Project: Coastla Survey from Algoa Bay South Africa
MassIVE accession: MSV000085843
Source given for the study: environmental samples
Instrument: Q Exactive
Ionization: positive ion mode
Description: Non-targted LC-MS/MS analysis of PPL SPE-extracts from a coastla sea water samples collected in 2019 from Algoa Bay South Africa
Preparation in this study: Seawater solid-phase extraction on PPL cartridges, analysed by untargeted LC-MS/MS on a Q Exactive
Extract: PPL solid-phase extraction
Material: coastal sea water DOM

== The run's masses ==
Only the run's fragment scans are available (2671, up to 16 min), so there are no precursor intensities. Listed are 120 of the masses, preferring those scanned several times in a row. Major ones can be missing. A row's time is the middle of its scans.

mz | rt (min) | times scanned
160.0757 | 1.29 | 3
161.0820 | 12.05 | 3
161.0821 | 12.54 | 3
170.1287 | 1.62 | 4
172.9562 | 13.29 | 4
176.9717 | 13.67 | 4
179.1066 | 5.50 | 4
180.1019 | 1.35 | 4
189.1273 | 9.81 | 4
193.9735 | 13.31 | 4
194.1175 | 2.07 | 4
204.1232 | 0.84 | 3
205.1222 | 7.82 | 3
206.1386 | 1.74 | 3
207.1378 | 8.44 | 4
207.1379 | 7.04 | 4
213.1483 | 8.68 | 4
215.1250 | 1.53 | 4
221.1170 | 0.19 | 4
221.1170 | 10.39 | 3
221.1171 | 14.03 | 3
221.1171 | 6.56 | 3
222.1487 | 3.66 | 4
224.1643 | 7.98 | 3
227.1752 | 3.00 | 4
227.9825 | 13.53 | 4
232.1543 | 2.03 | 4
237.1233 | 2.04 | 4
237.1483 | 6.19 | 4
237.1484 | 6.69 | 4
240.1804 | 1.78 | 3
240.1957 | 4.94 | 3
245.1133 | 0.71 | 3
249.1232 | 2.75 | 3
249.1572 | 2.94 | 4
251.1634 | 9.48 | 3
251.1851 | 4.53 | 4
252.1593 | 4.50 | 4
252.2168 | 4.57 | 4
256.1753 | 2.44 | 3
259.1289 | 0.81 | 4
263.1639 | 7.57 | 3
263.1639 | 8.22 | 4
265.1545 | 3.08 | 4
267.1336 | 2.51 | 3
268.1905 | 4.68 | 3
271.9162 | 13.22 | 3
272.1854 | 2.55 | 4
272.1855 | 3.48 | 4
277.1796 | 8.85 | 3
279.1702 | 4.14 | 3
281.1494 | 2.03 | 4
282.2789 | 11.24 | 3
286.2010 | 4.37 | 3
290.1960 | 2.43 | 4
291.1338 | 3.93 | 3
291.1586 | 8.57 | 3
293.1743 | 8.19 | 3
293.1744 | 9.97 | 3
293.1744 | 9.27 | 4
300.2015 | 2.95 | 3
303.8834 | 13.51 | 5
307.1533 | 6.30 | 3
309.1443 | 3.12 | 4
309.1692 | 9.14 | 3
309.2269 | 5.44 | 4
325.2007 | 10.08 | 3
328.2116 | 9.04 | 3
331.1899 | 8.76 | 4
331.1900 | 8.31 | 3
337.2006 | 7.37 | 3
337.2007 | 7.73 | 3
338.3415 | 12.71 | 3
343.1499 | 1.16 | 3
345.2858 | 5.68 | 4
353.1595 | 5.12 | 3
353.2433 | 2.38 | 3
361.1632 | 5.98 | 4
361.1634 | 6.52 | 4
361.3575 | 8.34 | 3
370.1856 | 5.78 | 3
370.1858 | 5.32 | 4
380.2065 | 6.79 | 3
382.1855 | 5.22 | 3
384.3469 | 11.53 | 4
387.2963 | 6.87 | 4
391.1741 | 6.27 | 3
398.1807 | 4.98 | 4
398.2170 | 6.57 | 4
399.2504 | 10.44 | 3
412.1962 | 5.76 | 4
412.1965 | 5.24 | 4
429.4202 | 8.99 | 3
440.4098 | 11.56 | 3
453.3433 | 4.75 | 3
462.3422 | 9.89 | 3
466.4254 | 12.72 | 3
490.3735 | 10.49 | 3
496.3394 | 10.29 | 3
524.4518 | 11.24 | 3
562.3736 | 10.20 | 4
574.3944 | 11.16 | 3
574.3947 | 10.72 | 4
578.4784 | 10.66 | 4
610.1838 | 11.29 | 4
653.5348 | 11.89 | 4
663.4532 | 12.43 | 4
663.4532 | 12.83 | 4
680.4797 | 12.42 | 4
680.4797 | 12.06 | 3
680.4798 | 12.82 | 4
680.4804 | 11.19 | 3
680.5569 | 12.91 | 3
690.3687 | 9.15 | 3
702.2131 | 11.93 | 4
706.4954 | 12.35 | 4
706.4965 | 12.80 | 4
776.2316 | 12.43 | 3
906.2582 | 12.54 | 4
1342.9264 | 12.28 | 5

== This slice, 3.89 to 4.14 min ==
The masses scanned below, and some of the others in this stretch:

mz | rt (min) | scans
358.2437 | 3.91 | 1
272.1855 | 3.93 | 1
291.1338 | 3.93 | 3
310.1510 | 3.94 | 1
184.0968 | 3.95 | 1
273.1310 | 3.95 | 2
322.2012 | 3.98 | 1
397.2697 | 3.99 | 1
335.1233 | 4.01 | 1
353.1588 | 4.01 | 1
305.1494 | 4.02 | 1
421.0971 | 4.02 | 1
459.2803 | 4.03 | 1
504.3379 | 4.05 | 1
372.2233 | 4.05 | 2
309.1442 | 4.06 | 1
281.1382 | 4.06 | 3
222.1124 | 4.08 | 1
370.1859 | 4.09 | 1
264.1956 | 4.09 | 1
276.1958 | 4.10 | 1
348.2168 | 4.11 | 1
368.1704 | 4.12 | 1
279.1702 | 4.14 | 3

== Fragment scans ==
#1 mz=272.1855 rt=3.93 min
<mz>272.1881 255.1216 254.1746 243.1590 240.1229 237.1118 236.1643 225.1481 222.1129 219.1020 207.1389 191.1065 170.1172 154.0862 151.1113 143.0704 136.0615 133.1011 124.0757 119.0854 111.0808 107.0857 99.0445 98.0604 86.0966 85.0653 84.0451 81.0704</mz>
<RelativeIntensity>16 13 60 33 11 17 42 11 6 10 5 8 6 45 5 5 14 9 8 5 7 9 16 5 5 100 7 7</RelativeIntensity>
The ion is C14H26NO4+.
Peak formulas, by exact mass: 272.1881: precursor | 243.1590: C13H23O4+ | 236.1643: C14H22NO2+ | 225.1481: C13H21O3+ | 207.1389: C13H19O2+ | 191.1065: C12H15O2+ | 170.1172: C9H16NO2+ | 154.0862: C8H12NO2+ | 151.1113: C10H15O+ | 143.0704: C7H11O3+ | 136.0615: C4H10NO4+ | 124.0757: C7H10NO+ | 119.0854: C9H11+ | 111.0808: C7H11O+ | 107.0857: C8H11+ | 99.0445: C5H7O2+ | 98.0604: C5H8NO+ | 86.0966: C5H12N+ | 85.0653: C5H9O+ | 84.0451: C4H6NO+ | 81.0704: C6H9+

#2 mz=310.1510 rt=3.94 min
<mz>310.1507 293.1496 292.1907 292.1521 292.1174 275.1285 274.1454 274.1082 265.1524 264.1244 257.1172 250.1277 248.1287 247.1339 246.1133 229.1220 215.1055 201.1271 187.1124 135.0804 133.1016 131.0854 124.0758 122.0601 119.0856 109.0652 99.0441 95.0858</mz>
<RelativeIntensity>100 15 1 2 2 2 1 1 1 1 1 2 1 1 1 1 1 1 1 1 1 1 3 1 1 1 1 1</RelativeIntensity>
By mass alone: 124.0758 C7H10NO+, 122.0601 C7H8NO+.

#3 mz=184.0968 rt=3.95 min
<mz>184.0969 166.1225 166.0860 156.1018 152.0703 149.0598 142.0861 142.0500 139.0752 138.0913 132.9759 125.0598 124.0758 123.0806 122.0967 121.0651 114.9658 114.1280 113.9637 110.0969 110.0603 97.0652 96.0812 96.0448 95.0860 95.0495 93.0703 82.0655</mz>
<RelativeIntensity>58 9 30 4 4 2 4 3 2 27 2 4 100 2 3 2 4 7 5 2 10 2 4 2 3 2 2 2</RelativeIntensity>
The ion is C9H14NO3+.
Peak formulas, by exact mass: 184.0969: precursor | 166.0860: C9H12NO2+ | 156.1018: C8H14NO2+ | 152.0703: C8H10NO2+ | 142.0861: C7H12NO2+ | 138.0913: C8H12NO+ | 125.0598: C7H9O2+ | 124.0758: C7H10NO+ | 110.0603: C6H8NO+

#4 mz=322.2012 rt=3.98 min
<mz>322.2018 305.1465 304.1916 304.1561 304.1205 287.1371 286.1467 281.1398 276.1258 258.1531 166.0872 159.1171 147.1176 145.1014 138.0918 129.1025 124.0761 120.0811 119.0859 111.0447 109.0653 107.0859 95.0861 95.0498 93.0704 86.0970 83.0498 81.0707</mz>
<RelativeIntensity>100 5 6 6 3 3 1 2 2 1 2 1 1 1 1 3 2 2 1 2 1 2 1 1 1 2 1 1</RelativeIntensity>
The ion is C18H28NO4+.
Peak formulas, by exact mass: 322.2018: precursor | 304.1916: C18H26NO3+ | 166.0872: C9H12NO2+ | 159.1171: C12H15+ | 147.1176: C11H15+ | 138.0918: C8H12NO+ | 124.0761: C7H10NO+ | 120.0811: C8H10N+ | 119.0859: C9H11+ | 111.0447: C6H7O2+ | 109.0653: C7H9O+ | 107.0859: C8H11+ | 95.0861: C7H11+ | 95.0498: C6H7O+ | 93.0704: C7H9+ | 86.0970: C5H12N+ | 83.0498: C5H7O+ | 81.0707: C6H9+
Possible structures for C18H27NO4 [M+H]+ (probability): CC12CCC3C(CCC(=O)C3(C)CCC(=O)O)C1CCC(=O)N2 0.10 | none of these 0.90

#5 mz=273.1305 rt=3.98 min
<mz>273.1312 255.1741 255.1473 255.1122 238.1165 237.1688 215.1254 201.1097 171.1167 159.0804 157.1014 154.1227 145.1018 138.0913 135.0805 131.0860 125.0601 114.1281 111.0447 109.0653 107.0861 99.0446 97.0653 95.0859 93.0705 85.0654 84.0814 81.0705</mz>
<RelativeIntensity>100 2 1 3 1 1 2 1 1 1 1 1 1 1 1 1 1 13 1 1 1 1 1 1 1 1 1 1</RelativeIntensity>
The ion is C11H22NaO6+. This ion alone may not settle the call.

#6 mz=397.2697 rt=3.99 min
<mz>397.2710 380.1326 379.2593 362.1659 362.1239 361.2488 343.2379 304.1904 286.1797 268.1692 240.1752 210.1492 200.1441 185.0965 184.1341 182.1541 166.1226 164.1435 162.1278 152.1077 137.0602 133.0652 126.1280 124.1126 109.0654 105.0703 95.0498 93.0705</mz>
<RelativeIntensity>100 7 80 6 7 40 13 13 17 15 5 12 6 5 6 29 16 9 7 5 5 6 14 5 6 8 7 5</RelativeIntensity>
Ion C21H37N2O5+, likely [M+H]+ of C21H36N2O5; structure open.
Peak formulas, by exact mass: 397.2710: precursor | 379.2593: C21H35N2O4+ | 361.2488: C21H33N2O3+ | 343.2379: C21H31N2O2+ | 304.1904: C18H26NO3+ | 210.1492: C12H20NO2+ | 200.1441: C14H18N+ | 185.0965: C13H13O+ | 184.1341: C10H18NO2+ | 182.1541: C11H20NO+ | 166.1226: C10H16NO+ | 164.1435: C11H18N+ | 162.1278: C11H16N+ | 152.1077: C9H14NO+ | 137.0602: C8H9O2+ | 133.0652: C9H9O+ | 126.1280: C8H16N+ | 124.1126: C8H14N+ | 109.0654: C7H9O+ | 105.0703: C8H9+ | 95.0498: C6H7O+ | 93.0705: C7H9+

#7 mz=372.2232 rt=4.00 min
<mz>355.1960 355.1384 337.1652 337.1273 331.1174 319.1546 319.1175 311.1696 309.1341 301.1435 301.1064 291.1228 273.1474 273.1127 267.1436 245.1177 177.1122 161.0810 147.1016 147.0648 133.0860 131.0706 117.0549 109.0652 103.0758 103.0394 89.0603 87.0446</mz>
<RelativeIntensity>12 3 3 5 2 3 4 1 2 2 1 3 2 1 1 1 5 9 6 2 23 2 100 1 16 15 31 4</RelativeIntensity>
Likely COC(=O)COCCOCCOCCOCCOCCOCCO (C15H30O9, [M+NH4]+). Likely class: Carboxylic acids and derivatives.
Peak formulas, by exact mass: 355.1960: C15H31O9+ | 177.1122: C8H17O4+ from *CCOCCOCCOCCO | 161.0810: C7H13O4+ | 147.1016: C7H15O3+ | 117.0549: C5H9O3+ | 103.0758: C5H11O2+ | 103.0394: C4H7O3+ | 89.0603: C4H9O2+ from *CCOCCO | 87.0446: C4H7O2+
Possible structures for C15H30O9 [M+NH4]+ (probability): COC(=O)COCCOCCOCCOCCOCCOCCO 0.72 | O=C(O)CCOCCOCCOCCOCCOCCOCCO 0.05 | none of these 0.23

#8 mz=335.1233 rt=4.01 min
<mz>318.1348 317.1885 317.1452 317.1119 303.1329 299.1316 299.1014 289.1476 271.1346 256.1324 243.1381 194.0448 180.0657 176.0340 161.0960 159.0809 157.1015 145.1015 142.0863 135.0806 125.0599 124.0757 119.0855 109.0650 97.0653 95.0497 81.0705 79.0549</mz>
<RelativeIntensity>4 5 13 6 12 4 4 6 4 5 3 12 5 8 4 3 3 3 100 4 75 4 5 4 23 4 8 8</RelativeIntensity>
Best ion formula, uncertain: C16H19N2O6+. A better scan would help confirm this.
Peak formulas, by exact mass: 194.0448: C9H8NO4+ | 180.0657: C9H10NO3+ | 176.0340: C9H6NO3+ | 142.0863: C7H12NO2+ | 135.0806: C9H11O+ | 125.0599: C7H9O2+ | 124.0757: C7H10NO+ | 119.0855: C9H11+ | 97.0653: C6H9O+ | 81.0705: C6H9+ | 79.0549: C6H7+

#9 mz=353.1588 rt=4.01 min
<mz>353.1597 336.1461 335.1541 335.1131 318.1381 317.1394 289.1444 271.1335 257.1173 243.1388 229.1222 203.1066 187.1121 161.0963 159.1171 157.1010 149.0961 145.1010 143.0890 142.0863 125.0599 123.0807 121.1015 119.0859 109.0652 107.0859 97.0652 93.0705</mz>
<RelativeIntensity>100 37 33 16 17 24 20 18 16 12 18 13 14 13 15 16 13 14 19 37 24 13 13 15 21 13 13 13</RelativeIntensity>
Ion C18H25O7+, likely [M+H]+ of C18H24O7; structure open. A better scan would help confirm this.
Peak formulas, by exact mass: 353.1597: precursor | 317.1394: C18H21O5+ | 289.1444: C17H21O4+ | 271.1335: C17H19O3+ | 257.1173: C16H17O3+ | 243.1388: C16H19O2+ | 229.1222: C15H17O2+ | 203.1066: C13H15O2+ | 187.1121: C13H15O+ | 161.0963: C11H13O+ | 159.1171: C12H15+ | 157.1010: C12H13+ | 149.0961: C10H13O+ | 125.0599: C7H9O2+ | 123.0807: C8H11O+ | 119.0859: C9H11+ | 109.0652: C7H9O+ | 107.0859: C8H11+ | 97.0652: C6H9O+ | 93.0705: C7H9+

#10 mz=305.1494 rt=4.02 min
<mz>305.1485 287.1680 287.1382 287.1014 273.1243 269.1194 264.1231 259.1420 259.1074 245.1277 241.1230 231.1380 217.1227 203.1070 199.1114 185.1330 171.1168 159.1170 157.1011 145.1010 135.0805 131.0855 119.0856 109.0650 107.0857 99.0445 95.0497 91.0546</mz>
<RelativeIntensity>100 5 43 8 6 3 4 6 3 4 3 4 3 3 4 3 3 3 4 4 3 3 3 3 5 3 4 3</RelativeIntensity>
The ion is C16H21N2O4+.

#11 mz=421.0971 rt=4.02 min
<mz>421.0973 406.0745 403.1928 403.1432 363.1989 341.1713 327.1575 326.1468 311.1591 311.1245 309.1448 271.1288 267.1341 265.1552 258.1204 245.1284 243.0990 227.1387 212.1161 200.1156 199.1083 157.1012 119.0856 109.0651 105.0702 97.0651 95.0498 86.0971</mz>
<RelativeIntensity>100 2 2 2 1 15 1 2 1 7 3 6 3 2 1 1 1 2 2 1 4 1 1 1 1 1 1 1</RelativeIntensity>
By mass alone: 157.1012 C12H13+, 119.0856 C9H11+, 109.0651 C7H9O+, 105.0702 C8H9+, 97.0651 C6H9O+, 95.0498 C6H7O+, 86.0971 C5H12N+.

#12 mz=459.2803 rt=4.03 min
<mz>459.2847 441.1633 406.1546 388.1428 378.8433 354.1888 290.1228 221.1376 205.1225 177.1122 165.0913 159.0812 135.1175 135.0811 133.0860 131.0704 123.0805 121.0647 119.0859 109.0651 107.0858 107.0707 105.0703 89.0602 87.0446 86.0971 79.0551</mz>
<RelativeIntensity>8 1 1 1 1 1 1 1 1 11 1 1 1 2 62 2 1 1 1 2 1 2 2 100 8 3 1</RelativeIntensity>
Best structure, with high confidence: decaethylene glycol, OCCOCCOCCOCCOCCOCCOCCOCCOCCOCCO (C20H42O11, [M+H]+). Likely class: Organooxygen compounds.
Peak formulas, by exact mass: 459.2847: precursor | 177.1122: C8H17O4+ from *CCOCCOCCOCCO | 89.0602: C4H9O2+ from *CCOCCO | 87.0446: C4H7O2+
Possible structures for C20H42O11 [M+H]+ (probability): decaethylene glycol, OCCOCCOCCOCCOCCOCCOCCOCCOCCOCCO 0.90 | none of these 0.10

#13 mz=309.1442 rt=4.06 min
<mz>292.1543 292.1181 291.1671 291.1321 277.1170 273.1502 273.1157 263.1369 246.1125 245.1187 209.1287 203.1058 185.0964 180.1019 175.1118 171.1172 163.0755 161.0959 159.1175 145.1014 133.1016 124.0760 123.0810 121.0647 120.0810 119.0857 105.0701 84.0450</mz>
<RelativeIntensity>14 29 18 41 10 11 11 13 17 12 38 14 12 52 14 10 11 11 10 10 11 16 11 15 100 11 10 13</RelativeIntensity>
Neutral losses: NH3 to 292.1181, C5H7NO3 to 180.1019. By mass alone: 171.1172 C13H15+, 124.0760 C7H10NO+, 123.0810 C8H11O+, 121.0647 C8H9O+, 120.0810 C8H10N+, 119.0857 C9H11+, 105.0701 C8H9+, 84.0450 C4H6NO+. Commonly read as 120.0810 (phenylalanine immonium), though other structures fit.

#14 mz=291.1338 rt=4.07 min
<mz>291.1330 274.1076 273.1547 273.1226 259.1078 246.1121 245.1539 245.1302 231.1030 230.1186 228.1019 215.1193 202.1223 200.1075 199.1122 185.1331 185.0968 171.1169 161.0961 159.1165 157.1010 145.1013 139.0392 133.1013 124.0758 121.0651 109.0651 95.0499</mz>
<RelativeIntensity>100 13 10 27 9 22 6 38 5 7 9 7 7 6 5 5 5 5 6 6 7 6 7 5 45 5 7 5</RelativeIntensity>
The ion is C15H19N2O4+.
Peak formulas, by exact mass: 291.1330: precursor | 274.1076: C15H16NO4+ | 259.1078: C14H15N2O3+ | 246.1121: C14H16NO3+ | 231.1030: C14H15O3+ | 230.1186: C14H16NO2+ | 228.1019: C14H14NO2+ | 215.1193: C13H15N2O+ | 202.1223: C13H16NO+ | 200.1075: C13H14NO+ | 199.1122: C14H15O+ | 185.1331: C14H17+ | 185.0968: C13H13O+ | 171.1169: C13H15+ | 161.0961: C11H13O+ | 159.1165: C12H15+ | 157.1010: C12H13+ | 139.0392: C7H7O3+ | 124.0758: C7H10NO+ | 121.0651: C8H9O+ | 109.0651: C7H9O+ | 95.0499: C6H7O+

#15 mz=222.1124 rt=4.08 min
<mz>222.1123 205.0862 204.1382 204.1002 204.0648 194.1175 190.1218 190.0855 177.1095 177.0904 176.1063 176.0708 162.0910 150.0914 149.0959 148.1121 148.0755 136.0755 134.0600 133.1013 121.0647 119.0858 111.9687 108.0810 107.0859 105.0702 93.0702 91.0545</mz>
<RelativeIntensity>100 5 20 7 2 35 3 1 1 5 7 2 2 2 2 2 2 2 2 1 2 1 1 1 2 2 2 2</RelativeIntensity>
The ion is C12H16NO3+.
Peak formulas, by exact mass: 222.1123: precursor | 205.0862: C12H13O3+ | 194.1175: C11H16NO2+ | 176.0708: C10H10NO2+ | 162.0910: C10H12NO+ | 150.0914: C9H12NO+ | 149.0959: C10H13O+ | 148.1121: C10H14N+ | 148.0755: C9H10NO+ | 136.0755: C8H10NO+ | 134.0600: C8H8NO+ | 121.0647: C8H9O+ | 119.0858: C9H11+ | 107.0859: C8H11+ | 105.0702: C8H9+ | 93.0702: C7H9+ | 91.0545: C7H7+

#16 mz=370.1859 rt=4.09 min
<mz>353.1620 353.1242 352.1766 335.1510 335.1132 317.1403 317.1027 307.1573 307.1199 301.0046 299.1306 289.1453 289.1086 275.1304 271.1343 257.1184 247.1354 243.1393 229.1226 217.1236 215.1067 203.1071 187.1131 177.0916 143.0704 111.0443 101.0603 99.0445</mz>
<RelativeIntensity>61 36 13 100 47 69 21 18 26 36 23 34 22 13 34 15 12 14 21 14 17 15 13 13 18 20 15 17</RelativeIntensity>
Appears at about the same time as scan 9, and the two masses fit one molecule, C18H24O7, as [M+H]+ there and [M+NH4]+ here. That would make the ion C18H28NO7+.

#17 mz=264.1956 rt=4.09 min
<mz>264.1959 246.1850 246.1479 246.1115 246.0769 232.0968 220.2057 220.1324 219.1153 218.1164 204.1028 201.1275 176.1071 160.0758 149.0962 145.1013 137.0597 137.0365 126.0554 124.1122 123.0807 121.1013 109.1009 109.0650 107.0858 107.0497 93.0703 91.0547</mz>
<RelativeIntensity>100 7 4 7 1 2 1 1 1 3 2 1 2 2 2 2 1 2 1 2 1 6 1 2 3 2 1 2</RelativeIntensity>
Ion C16H26NO2+, likely [M+H]+ of C16H25NO2; structure open.
Peak formulas, by exact mass: 264.1959: precursor | 246.1850: C16H24NO+ | 220.2057: C15H26N+ | 201.1275: C14H17O+ | 176.1071: C11H14NO+ | 149.0962: C10H13O+ | 137.0597: C8H9O2+ | 126.0554: C6H8NO2+ | 124.1122: C8H14N+ | 123.0807: C8H11O+ | 109.1009: C8H13+ | 109.0650: C7H9O+ | 107.0858: C8H11+ | 107.0497: C7H7O+ | 93.0703: C7H9+ | 91.0547: C7H7+
Possible structures for C16H25NO2 [M+H]+ (probability): Lycodoline, CC1CC2CC(=O)C3CCCN4CCCC2(O)C34C1 0.06 | CC1CC(O)C23CCCN4CCCC42C(=O)CC3C1 0.06 | Fawcettimine, CC1CC2CC(=O)C3CCCN4CCCC23C4(O)C1 0.04 | none of these 0.84

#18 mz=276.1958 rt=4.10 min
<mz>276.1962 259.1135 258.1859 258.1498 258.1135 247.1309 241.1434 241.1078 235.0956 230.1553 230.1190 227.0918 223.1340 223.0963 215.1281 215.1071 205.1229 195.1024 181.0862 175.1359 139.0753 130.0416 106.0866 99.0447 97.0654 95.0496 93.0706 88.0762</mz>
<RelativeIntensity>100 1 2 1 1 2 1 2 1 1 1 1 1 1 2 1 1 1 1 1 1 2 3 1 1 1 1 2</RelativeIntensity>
The ion is C17H26NO2+.
Peak formulas, by exact mass: 276.1962: precursor | 258.1859: C17H24NO+ | 230.1553: C15H20NO+ | 205.1229: C13H17O2+ | 175.1359: C12H17N+• | 139.0753: C8H11O2+ | 130.0416: C9H6O+• | 106.0866: C4H12NO2+ | 99.0447: C5H7O2+ | 97.0654: C6H9O+ | 95.0496: C6H7O+ | 93.0706: C7H9+ | 88.0762: C4H10NO+

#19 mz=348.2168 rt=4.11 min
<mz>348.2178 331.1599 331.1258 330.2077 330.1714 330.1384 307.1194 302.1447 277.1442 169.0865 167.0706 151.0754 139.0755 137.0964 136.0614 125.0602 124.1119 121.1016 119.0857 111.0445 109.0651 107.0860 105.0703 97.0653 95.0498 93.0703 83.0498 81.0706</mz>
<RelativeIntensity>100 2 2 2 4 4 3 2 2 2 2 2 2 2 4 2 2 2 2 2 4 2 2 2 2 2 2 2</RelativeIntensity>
Best ion formula, uncertain: C20H30NO4+.
Peak formulas, by exact mass: 348.2178: precursor | 330.2077: C20H28NO3+ | 277.1442: C16H21O4+ | 169.0865: C9H13O3+ | 167.0706: C9H11O3+ | 151.0754: C9H11O2+ | 139.0755: C8H11O2+ | 137.0964: C9H13O+ | 125.0602: C7H9O2+ | 119.0857: C9H11+ | 111.0445: C6H7O2+ | 109.0651: C7H9O+ | 107.0860: C8H11+ | 105.0703: C8H9+ | 97.0653: C6H9O+ | 95.0498: C6H7O+ | 93.0703: C7H9+ | 83.0498: C5H7O+ | 81.0706: C6H9+

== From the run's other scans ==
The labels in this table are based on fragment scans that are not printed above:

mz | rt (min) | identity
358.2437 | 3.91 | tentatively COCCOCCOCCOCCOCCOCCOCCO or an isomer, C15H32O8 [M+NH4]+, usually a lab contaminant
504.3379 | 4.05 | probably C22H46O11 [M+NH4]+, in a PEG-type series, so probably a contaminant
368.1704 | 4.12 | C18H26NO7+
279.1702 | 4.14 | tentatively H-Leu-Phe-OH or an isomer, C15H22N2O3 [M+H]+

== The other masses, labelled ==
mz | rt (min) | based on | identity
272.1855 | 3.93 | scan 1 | C14H26NO4+
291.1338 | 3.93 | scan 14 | C15H19N2O4+
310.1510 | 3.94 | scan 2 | no label
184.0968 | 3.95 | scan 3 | C9H14NO3+
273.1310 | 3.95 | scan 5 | probably C11H22NaO6+
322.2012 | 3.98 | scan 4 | C18H28NO4+
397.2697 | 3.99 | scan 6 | probably C21H36N2O5 [M+H]+
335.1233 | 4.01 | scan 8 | tentatively C16H19N2O6+
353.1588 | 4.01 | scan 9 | probably C18H24O7 [M+H]+
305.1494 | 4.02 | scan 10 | probably C16H21N2O4+
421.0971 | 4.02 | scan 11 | no label
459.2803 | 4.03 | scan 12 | decaethylene glycol, C20H42O11 [M+H]+, usually a lab contaminant
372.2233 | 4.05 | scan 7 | likely COC(=O)COCCOCCOCCOCCOCCOCCO, C15H30O9 [M+NH4]+, usually a lab contaminant
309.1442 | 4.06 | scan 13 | no label
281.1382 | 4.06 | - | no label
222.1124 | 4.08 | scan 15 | C12H16NO3+
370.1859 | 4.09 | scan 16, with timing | probably [M+NH4]+ of the molecule that gives 353.1588 (C18H24O7)
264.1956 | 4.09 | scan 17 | probably C16H25NO2 [M+H]+
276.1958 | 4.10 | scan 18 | C17H26NO2+
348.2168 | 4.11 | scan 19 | tentatively C20H30NO4+

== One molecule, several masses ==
- At 4.01 min, 2 masses probably come from one molecule, C18H24O7: 353.1588 [M+H]+ and 370.1859 [M+NH4]+.